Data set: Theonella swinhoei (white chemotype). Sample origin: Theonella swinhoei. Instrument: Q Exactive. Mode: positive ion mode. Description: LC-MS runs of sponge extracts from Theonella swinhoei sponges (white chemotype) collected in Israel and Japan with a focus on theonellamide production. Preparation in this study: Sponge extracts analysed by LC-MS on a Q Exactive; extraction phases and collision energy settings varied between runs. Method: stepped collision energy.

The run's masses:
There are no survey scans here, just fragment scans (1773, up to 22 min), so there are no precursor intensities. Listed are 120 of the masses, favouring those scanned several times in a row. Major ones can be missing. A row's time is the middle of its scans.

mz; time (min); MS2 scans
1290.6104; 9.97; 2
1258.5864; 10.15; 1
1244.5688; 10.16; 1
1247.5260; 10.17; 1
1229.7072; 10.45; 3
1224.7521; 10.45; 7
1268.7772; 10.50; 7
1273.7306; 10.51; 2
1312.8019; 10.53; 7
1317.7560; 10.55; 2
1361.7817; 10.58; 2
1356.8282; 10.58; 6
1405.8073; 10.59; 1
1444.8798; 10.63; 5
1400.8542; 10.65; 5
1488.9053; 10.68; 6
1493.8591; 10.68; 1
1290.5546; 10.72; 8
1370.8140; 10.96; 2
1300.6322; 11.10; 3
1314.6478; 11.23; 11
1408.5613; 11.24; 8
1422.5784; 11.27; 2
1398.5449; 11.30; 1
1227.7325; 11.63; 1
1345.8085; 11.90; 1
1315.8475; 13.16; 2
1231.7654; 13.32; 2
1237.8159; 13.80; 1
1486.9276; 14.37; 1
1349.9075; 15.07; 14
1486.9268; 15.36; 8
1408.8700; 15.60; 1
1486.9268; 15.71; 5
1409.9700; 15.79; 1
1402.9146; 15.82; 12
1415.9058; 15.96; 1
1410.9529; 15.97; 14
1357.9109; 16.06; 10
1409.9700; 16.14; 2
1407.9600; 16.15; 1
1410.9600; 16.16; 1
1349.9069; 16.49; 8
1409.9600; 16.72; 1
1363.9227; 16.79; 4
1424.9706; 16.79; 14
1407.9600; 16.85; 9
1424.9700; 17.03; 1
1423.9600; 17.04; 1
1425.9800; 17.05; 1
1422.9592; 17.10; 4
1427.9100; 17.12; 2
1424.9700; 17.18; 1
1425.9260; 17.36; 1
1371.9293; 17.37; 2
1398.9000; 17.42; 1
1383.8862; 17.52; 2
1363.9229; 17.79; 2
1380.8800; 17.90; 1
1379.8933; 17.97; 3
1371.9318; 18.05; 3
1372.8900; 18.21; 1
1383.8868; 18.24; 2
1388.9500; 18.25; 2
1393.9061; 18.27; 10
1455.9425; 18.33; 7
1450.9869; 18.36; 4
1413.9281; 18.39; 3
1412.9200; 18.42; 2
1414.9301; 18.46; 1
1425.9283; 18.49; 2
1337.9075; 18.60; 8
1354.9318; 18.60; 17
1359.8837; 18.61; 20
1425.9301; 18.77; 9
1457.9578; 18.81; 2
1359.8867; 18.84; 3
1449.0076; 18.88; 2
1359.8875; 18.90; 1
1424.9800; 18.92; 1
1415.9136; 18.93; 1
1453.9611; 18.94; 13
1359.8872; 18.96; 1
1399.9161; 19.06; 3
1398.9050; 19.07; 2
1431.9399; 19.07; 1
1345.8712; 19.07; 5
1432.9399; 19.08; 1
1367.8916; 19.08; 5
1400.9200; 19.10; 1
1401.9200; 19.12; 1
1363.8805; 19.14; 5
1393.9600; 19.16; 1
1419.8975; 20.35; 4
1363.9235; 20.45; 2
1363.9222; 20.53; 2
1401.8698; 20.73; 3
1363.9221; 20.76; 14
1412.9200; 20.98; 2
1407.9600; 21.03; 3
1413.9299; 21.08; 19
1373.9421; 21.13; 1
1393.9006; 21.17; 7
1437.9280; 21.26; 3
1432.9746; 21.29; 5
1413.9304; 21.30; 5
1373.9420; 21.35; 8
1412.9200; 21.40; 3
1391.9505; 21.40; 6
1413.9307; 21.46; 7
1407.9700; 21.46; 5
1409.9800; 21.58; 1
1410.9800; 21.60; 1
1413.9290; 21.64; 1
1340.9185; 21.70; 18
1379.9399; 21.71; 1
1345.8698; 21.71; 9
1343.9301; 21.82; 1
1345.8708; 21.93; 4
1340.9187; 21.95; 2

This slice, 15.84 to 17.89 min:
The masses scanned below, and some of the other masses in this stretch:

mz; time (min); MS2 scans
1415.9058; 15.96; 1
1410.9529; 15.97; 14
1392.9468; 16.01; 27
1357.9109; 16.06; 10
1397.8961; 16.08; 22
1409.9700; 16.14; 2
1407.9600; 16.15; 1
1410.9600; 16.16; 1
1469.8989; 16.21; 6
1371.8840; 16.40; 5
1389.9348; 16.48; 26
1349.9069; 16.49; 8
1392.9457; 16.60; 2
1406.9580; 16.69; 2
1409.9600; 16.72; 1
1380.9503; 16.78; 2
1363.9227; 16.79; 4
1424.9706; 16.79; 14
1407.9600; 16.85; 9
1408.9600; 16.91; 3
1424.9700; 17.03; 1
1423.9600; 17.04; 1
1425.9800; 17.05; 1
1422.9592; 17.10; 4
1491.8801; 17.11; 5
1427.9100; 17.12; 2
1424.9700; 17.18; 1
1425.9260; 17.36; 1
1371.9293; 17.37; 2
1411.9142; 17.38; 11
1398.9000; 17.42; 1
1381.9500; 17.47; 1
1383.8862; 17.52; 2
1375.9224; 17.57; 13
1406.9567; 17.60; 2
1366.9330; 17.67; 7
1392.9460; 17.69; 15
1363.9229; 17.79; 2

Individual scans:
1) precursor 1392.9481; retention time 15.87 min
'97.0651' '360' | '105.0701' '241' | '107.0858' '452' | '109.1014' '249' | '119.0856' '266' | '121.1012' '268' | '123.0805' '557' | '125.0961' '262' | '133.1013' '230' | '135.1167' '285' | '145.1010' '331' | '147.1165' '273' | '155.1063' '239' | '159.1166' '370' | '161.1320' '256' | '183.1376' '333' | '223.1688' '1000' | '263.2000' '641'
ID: C77H134NO20+; most likely C77H130O20 as [M+NH4]+. No structure assigned. Estimated probability 0.73.
Peak assignments:
119.0856 C9H11+
109.1014 C8H13+
107.0858 C8H11+
105.0701 C8H9+
97.0651 C6H9O+

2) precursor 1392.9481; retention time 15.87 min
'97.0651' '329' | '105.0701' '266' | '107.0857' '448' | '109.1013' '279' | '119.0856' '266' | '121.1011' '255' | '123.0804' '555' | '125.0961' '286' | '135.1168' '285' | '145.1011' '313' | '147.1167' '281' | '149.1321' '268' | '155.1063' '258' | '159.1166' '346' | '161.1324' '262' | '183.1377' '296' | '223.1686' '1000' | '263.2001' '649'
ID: C77H134NO20+; most likely C77H130O20 as [M+NH4]+. No structure assigned. Estimated probability 0.73.
Peak assignments:
119.0856 C9H11+
109.1013 C8H13+
107.0857 C8H11+
105.0701 C8H9+
97.0651 C6H9O+

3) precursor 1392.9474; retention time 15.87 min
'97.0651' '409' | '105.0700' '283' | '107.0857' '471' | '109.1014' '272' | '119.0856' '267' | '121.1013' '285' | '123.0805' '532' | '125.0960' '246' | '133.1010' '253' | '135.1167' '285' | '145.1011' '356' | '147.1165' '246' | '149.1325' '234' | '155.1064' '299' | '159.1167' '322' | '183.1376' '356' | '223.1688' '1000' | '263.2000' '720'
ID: Best ion formula, uncertain: C77H134NO20+. Estimated probability 0.78.
Peak assignments:
119.0856 C9H11+
109.1014 C8H13+
107.0857 C8H11+
105.0700 C8H9+
97.0651 C6H9O+

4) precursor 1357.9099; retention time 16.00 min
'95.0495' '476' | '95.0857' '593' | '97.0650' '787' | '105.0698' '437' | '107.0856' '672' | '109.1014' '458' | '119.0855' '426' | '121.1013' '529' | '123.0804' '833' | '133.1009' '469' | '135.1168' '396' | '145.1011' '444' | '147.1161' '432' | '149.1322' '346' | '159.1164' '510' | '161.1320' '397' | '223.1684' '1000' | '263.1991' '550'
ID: Best ion formula, uncertain: C77H129O19+. Estimated probability 0.78.
Peak assignments:
119.0855 C9H11+
109.1014 C8H13+
107.0856 C8H11+
105.0698 C8H9+
97.0650 C6H9O+
95.0857 C7H11+
95.0495 C6H7O+

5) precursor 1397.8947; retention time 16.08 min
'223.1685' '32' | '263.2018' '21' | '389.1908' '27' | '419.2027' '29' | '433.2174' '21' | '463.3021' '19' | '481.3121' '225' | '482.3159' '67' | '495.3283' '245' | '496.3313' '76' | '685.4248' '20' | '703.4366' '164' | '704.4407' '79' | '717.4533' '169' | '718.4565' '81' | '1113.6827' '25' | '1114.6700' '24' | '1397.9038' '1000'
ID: Not annotated.

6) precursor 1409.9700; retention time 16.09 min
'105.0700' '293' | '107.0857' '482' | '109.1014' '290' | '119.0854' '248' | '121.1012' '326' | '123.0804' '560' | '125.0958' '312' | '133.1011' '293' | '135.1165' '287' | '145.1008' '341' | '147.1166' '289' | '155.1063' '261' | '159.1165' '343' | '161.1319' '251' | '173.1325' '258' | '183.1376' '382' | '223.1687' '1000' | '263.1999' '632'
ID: Best ion formula, uncertain: C77H137N2O20+. This ion alone may not settle the call. Estimated probability 0.75.
Peak assignments:
119.0854 C9H11+
109.1014 C8H13+
107.0857 C8H11+
105.0700 C8H9+

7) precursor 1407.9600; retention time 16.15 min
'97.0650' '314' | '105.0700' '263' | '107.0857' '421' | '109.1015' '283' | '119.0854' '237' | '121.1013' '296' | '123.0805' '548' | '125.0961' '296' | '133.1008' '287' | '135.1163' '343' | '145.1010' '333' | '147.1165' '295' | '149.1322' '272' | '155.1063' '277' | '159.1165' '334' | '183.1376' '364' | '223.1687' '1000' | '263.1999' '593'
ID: Best ion formula, uncertain: C78H136NO20+. What was isolated is the M+1 isotope of that ion. Estimated probability 0.81.

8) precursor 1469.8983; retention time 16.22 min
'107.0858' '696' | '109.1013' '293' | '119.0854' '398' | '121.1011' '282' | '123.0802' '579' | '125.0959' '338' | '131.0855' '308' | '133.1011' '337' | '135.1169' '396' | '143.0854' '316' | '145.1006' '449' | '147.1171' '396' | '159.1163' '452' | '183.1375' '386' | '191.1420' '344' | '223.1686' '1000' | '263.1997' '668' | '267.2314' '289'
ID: By mass alone: 143.0854 C11H11+, 119.0854 C9H11+, 109.1013 C8H13+, 107.0858 C8H11+.

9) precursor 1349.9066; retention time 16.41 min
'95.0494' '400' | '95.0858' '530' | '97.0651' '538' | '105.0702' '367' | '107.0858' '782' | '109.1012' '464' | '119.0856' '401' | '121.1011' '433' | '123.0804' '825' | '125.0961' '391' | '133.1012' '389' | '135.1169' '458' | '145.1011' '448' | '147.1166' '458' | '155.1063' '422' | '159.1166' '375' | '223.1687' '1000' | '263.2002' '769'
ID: By mass alone: 119.0856 C9H11+, 109.1012 C8H13+, 107.0858 C8H11+, 105.0702 C8H9+, 97.0651 C6H9O+, 95.0858 C7H11+, 95.0494 C6H7O+.

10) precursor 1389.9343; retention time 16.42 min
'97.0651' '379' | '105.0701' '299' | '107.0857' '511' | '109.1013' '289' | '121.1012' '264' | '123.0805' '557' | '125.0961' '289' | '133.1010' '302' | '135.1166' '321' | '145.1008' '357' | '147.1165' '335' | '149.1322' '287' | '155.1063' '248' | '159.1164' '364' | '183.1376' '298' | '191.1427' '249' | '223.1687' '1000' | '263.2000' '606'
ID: Best ion formula, uncertain: C78H133O20+. Estimated probability 0.81.
Peak assignments:
109.1013 C8H13+
107.0857 C8H11+
105.0701 C8H9+
97.0651 C6H9O+

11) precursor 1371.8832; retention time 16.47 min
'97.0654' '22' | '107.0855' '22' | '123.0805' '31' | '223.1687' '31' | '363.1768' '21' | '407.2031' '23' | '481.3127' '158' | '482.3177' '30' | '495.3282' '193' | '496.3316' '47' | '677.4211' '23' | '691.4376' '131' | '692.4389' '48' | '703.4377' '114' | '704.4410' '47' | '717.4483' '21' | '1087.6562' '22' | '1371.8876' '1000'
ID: By mass alone: 107.0855 C8H11+, 97.0654 C6H9O+.

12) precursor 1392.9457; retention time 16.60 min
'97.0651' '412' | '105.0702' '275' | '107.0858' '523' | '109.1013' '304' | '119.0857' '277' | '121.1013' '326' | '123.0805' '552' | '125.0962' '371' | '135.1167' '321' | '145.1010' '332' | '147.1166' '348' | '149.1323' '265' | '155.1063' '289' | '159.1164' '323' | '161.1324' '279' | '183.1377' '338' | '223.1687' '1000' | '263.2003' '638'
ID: Best ion formula, uncertain: C77H134NO20+. Estimated probability 0.78.
Peak assignments:
119.0857 C9H11+
109.1013 C8H13+
107.0858 C8H11+
105.0702 C8H9+
97.0651 C6H9O+

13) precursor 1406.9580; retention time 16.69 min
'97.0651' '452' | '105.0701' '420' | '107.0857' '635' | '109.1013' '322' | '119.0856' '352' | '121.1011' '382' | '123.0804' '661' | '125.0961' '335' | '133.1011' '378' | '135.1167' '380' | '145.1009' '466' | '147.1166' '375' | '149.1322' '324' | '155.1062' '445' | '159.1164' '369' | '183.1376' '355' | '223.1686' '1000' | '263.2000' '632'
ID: Best ion formula, uncertain: C78H136NO20+. Estimated probability 0.51.
Peak assignments:
119.0856 C9H11+
109.1013 C8H13+
107.0857 C8H11+
105.0701 C8H9+
97.0651 C6H9O+

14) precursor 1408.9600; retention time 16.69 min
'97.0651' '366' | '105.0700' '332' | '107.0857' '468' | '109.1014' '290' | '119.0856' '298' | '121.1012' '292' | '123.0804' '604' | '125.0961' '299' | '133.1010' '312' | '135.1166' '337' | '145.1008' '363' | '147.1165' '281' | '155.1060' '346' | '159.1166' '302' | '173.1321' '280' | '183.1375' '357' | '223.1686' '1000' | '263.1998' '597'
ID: By mass alone: 119.0856 C9H11+, 109.1014 C8H13+, 107.0857 C8H11+, 105.0700 C8H9+, 97.0651 C6H9O+.

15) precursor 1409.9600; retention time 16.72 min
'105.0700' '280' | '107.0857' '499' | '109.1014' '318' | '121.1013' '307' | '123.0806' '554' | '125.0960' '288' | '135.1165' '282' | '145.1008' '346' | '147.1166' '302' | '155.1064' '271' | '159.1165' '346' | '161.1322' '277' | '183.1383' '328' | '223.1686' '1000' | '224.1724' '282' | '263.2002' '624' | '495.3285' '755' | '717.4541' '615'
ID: By mass alone: 109.1014 C8H13+, 107.0857 C8H11+, 105.0700 C8H9+.

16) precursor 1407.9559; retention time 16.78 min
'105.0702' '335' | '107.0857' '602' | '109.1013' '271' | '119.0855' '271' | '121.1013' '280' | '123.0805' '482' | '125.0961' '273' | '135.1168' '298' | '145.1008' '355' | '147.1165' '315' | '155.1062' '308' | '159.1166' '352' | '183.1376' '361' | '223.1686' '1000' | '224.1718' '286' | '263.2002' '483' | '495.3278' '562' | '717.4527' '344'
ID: Best ion formula, uncertain: C78H135O21+. This ion alone may not settle the call. Estimated probability 0.73.
Peak assignments:
119.0855 C9H11+
109.1013 C8H13+
107.0857 C8H11+
105.0702 C8H9+

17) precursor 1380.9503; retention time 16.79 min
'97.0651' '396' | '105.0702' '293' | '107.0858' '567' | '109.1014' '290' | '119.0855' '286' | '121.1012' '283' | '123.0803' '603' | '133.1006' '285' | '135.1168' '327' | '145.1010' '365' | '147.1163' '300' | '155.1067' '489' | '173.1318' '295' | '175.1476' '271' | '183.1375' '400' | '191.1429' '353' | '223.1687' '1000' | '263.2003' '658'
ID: Best ion formula, uncertain: C76H134NO20+. Estimated probability 0.78.
Peak assignments:
119.0855 C9H11+
109.1014 C8H13+
107.0858 C8H11+
105.0702 C8H9+
97.0651 C6H9O+

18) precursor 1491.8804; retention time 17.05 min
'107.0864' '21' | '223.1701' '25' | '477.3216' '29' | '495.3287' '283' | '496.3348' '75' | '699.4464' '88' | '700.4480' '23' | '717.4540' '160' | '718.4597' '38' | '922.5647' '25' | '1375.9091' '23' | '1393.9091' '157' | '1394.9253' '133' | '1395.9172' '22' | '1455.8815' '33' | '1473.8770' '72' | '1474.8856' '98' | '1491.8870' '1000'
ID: Precursor loses H2O to 1473.8770, H3PO4 to 1393.9091. By mass alone: 107.0864 C8H11+.

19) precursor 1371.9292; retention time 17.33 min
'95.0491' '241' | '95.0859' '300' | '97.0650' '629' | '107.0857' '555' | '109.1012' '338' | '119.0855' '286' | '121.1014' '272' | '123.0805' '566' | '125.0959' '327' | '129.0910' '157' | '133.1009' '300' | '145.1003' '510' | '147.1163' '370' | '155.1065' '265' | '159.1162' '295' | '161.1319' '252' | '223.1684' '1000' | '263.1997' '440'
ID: Best ion formula, uncertain: C78H131O19+. This ion alone may not settle the call. Estimated probability 0.79.
Peak assignments:
129.0910 C7H13O2+
119.0855 C9H11+
109.1012 C8H13+
107.0857 C8H11+
97.0650 C6H9O+
95.0859 C7H11+
95.0491 C6H7O+

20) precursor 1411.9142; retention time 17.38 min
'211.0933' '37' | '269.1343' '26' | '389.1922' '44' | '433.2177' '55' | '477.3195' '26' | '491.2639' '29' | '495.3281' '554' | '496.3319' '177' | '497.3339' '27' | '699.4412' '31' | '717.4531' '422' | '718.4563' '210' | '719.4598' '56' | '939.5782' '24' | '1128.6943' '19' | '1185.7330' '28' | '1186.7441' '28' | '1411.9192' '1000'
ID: Best ion formula, uncertain: C78H132NaO20+.

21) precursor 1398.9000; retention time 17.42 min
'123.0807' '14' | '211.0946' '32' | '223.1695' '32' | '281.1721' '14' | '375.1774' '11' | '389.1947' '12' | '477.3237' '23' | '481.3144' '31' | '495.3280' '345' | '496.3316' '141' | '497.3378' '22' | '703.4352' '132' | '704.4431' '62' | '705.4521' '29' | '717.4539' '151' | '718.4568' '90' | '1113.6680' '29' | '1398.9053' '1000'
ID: Tentatively swinholide B, COC1CC(C)OC(CCC(C)C(O)C(C)C2OC(=O)C=CC(C)=CCC(O)CC3C=CCC(CC(OC)C(C)C(O)CC(O)C(C)C(C(C)C(O)C(C)CCC4CC(OC)CC(C)O4)OC(=O)C=CC(C)=CCC(O)CC4C=CCC(CC(OC)CC(O)CC(O)C2C)O4)O3)C1 or a related isomer (C77H130O20, [M+Na]+). What was isolated is the M+1 isotope of that ion. Estimated probability 0.50.

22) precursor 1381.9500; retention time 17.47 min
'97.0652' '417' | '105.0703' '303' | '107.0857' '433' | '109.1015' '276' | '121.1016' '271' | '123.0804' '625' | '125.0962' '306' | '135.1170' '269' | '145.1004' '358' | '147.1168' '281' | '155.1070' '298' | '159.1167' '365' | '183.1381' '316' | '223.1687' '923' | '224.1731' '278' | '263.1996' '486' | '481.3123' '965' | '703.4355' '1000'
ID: C76H134NO20+; most likely C76H130O20 as [M+NH4]+. No structure assigned. What was isolated is the M+1 isotope of that ion. Estimated probability 0.72.

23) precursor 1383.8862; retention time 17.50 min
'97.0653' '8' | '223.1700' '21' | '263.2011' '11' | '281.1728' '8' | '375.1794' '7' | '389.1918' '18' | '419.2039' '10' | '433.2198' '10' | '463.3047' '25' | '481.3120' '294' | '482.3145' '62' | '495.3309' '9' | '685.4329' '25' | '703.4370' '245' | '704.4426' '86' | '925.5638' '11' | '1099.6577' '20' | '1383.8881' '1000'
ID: Best ion formula, uncertain: C76H128NaO20+.

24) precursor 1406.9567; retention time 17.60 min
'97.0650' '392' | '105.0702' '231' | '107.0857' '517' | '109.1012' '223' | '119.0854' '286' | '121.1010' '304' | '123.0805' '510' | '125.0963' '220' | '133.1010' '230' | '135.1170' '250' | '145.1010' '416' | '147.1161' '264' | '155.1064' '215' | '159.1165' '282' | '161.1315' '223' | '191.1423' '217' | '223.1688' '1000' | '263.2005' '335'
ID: Best ion formula, uncertain: C78H136NO20+. Estimated probability 0.51.
Peak assignments:
119.0854 C9H11+
109.1012 C8H13+
107.0857 C8H11+
105.0702 C8H9+
97.0650 C6H9O+

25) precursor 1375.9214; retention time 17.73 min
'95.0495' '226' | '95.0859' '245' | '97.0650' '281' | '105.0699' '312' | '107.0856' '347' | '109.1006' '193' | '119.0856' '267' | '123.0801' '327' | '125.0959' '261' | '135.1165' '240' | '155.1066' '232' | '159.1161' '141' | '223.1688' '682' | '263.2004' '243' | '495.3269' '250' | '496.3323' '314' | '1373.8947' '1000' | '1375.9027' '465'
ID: Best ion formula, uncertain: C77H131O20+. Estimated probability 0.83.
Peak assignments:
119.0856 C9H11+
109.1006 C8H13+
107.0856 C8H11+
105.0699 C8H9+
97.0650 C6H9O+
95.0859 C7H11+
95.0495 C6H7O+

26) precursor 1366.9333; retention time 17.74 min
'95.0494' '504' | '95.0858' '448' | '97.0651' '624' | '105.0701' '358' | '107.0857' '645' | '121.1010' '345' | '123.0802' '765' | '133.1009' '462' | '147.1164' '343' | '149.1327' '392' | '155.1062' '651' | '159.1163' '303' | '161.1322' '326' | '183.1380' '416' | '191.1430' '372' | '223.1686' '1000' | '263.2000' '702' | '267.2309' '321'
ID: By mass alone: 107.0857 C8H11+, 105.0701 C8H9+, 97.0651 C6H9O+, 95.0858 C7H11+, 95.0494 C6H7O+.

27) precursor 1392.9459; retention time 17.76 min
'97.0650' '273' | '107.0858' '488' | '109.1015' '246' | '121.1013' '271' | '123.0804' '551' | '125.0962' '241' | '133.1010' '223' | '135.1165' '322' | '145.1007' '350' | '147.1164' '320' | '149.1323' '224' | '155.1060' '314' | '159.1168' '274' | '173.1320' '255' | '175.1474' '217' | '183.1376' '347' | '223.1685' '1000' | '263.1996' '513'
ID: Best ion formula, uncertain: C77H134NO20+.

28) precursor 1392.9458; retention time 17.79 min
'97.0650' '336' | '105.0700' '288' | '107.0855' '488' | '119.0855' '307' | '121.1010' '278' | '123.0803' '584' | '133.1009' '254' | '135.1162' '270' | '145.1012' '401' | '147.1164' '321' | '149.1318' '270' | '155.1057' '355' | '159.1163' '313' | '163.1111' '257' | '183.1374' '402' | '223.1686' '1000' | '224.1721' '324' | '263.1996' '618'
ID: Best ion formula, uncertain: C77H134NO20+. This ion alone may not settle the call.

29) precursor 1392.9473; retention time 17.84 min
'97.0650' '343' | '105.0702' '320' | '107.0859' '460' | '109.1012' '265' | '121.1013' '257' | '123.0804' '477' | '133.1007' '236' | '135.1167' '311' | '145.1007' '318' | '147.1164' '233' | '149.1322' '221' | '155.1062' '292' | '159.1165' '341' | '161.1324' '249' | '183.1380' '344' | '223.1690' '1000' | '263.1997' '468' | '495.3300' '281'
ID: Best ion formula, uncertain: C77H134NO20+. Estimated probability 0.78.
Peak assignments:
109.1012 C8H13+
107.0859 C8H11+
105.0702 C8H9+
97.0650 C6H9O+

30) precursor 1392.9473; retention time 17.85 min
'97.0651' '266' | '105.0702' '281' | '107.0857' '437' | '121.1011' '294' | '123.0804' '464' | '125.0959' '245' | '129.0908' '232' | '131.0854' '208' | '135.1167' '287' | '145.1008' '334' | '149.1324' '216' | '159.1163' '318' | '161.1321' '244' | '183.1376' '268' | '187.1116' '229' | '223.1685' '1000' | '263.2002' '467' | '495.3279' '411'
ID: C77H134NO20+; most likely C77H130O20 as [M+NH4]+. No structure assigned. Estimated probability 0.76.
Peak assignments:
187.1116 C13H15O+
129.0908 C7H13O2+
107.0857 C8H11+
105.0702 C8H9+
97.0651 C6H9O+
Chance of each structure for C77H130O20 [M+NH4]+:
COC1CC(C)OC(CCC(C)C(O)C(C)C2CC(O)CC(O)C(C)C(OC)CC3CC=CC(CC(O)CC=C(C)C=CC(=O)OC(C(C)CCC4CC(OC)CC(C)O4)C(C)C(O)C(C)C(O)CC(O)C(C)C(OC)CC4CC=CC(CC(O)CC=C(C)C=CC(=O)O2)O4)O3)C1 (0.07)
swinholide G, COC1CC(C)OC(CCC(C)C(O)C(C)C2CC(O)CC(O)C(C)C(OC)CC3CC=CC(CC(O)CC=C(C)C=CC(=O)OC(C(C)C(O)C(C)CCC4CC(OC)CC(C)O4)C(C)C(O)CC(O)C(C)C(OC)CC4CC=CC(CC(O)CC=C(C)C=CC(=O)O2)O4)O3)C1 (0.04)
none of these (0.89)

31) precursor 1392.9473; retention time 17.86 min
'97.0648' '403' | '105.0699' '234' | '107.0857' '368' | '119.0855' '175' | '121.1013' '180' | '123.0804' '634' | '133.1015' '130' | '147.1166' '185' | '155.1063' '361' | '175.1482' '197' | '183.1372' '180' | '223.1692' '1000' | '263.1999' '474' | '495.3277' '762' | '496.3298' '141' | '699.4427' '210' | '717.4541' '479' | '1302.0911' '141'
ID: C77H134NO20+; most likely C77H130O20 as [M+NH4]+. No structure assigned. This scan alone may not settle the call. Estimated probability 0.72.
Peak assignments:
119.0855 C9H11+
107.0857 C8H11+
105.0699 C8H9+
97.0648 C6H9O+

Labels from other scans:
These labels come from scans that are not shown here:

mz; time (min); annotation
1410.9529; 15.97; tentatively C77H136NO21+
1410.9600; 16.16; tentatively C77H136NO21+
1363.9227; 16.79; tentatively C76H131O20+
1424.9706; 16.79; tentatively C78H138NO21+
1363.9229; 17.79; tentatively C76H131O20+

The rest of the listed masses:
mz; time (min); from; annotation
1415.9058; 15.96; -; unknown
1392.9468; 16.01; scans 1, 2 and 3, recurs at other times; probably C77H130O20 [M+NH4]+ (perhaps background, or a peak's tail)
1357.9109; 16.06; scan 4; tentatively C77H129O19+
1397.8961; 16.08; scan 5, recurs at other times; unknown (perhaps background, or a peak's tail)
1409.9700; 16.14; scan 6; tentatively C77H137N2O20+
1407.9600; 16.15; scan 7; perhaps an isotope peak of C78H136NO20+
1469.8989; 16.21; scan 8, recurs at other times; unknown (perhaps background, or a peak's tail)
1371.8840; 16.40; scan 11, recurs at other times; unknown (perhaps background, or a peak's tail)
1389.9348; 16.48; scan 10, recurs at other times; tentatively C78H133O20+ (perhaps background, or a peak's tail)
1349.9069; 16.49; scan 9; unknown
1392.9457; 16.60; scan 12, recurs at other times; tentatively C77H134NO20+ (perhaps background, or a peak's tail)
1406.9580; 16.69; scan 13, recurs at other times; tentatively C78H136NO20+ (perhaps background, or a peak's tail)
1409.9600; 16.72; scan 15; unknown
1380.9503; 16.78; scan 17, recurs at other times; tentatively C76H134NO20+ (perhaps background, or a peak's tail)
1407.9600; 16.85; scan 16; tentatively C78H135O21+
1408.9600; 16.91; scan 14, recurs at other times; unknown (perhaps background, or a peak's tail)
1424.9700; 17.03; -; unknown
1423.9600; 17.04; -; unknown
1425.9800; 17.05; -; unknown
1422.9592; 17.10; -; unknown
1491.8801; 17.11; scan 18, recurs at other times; unknown (perhaps background, or a peak's tail)
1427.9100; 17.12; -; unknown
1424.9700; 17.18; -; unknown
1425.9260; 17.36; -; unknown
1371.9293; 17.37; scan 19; tentatively C78H131O19+
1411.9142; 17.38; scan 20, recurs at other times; tentatively C78H132NaO20+ (perhaps background, or a peak's tail)
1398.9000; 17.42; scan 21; perhaps an isotope peak of C77H130NaO20+
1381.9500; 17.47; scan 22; perhaps an isotope peak of C76H134NO20+
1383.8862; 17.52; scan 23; tentatively C76H128NaO20+
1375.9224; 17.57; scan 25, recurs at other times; tentatively C77H131O20+ (perhaps background, or a peak's tail)
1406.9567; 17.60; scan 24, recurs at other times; tentatively C78H136NO20+ (perhaps background, or a peak's tail)
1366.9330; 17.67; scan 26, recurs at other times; unknown (perhaps background, or a peak's tail)
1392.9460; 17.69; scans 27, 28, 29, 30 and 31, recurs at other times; probably C77H130O20 [M+NH4]+ (perhaps background, or a peak's tail)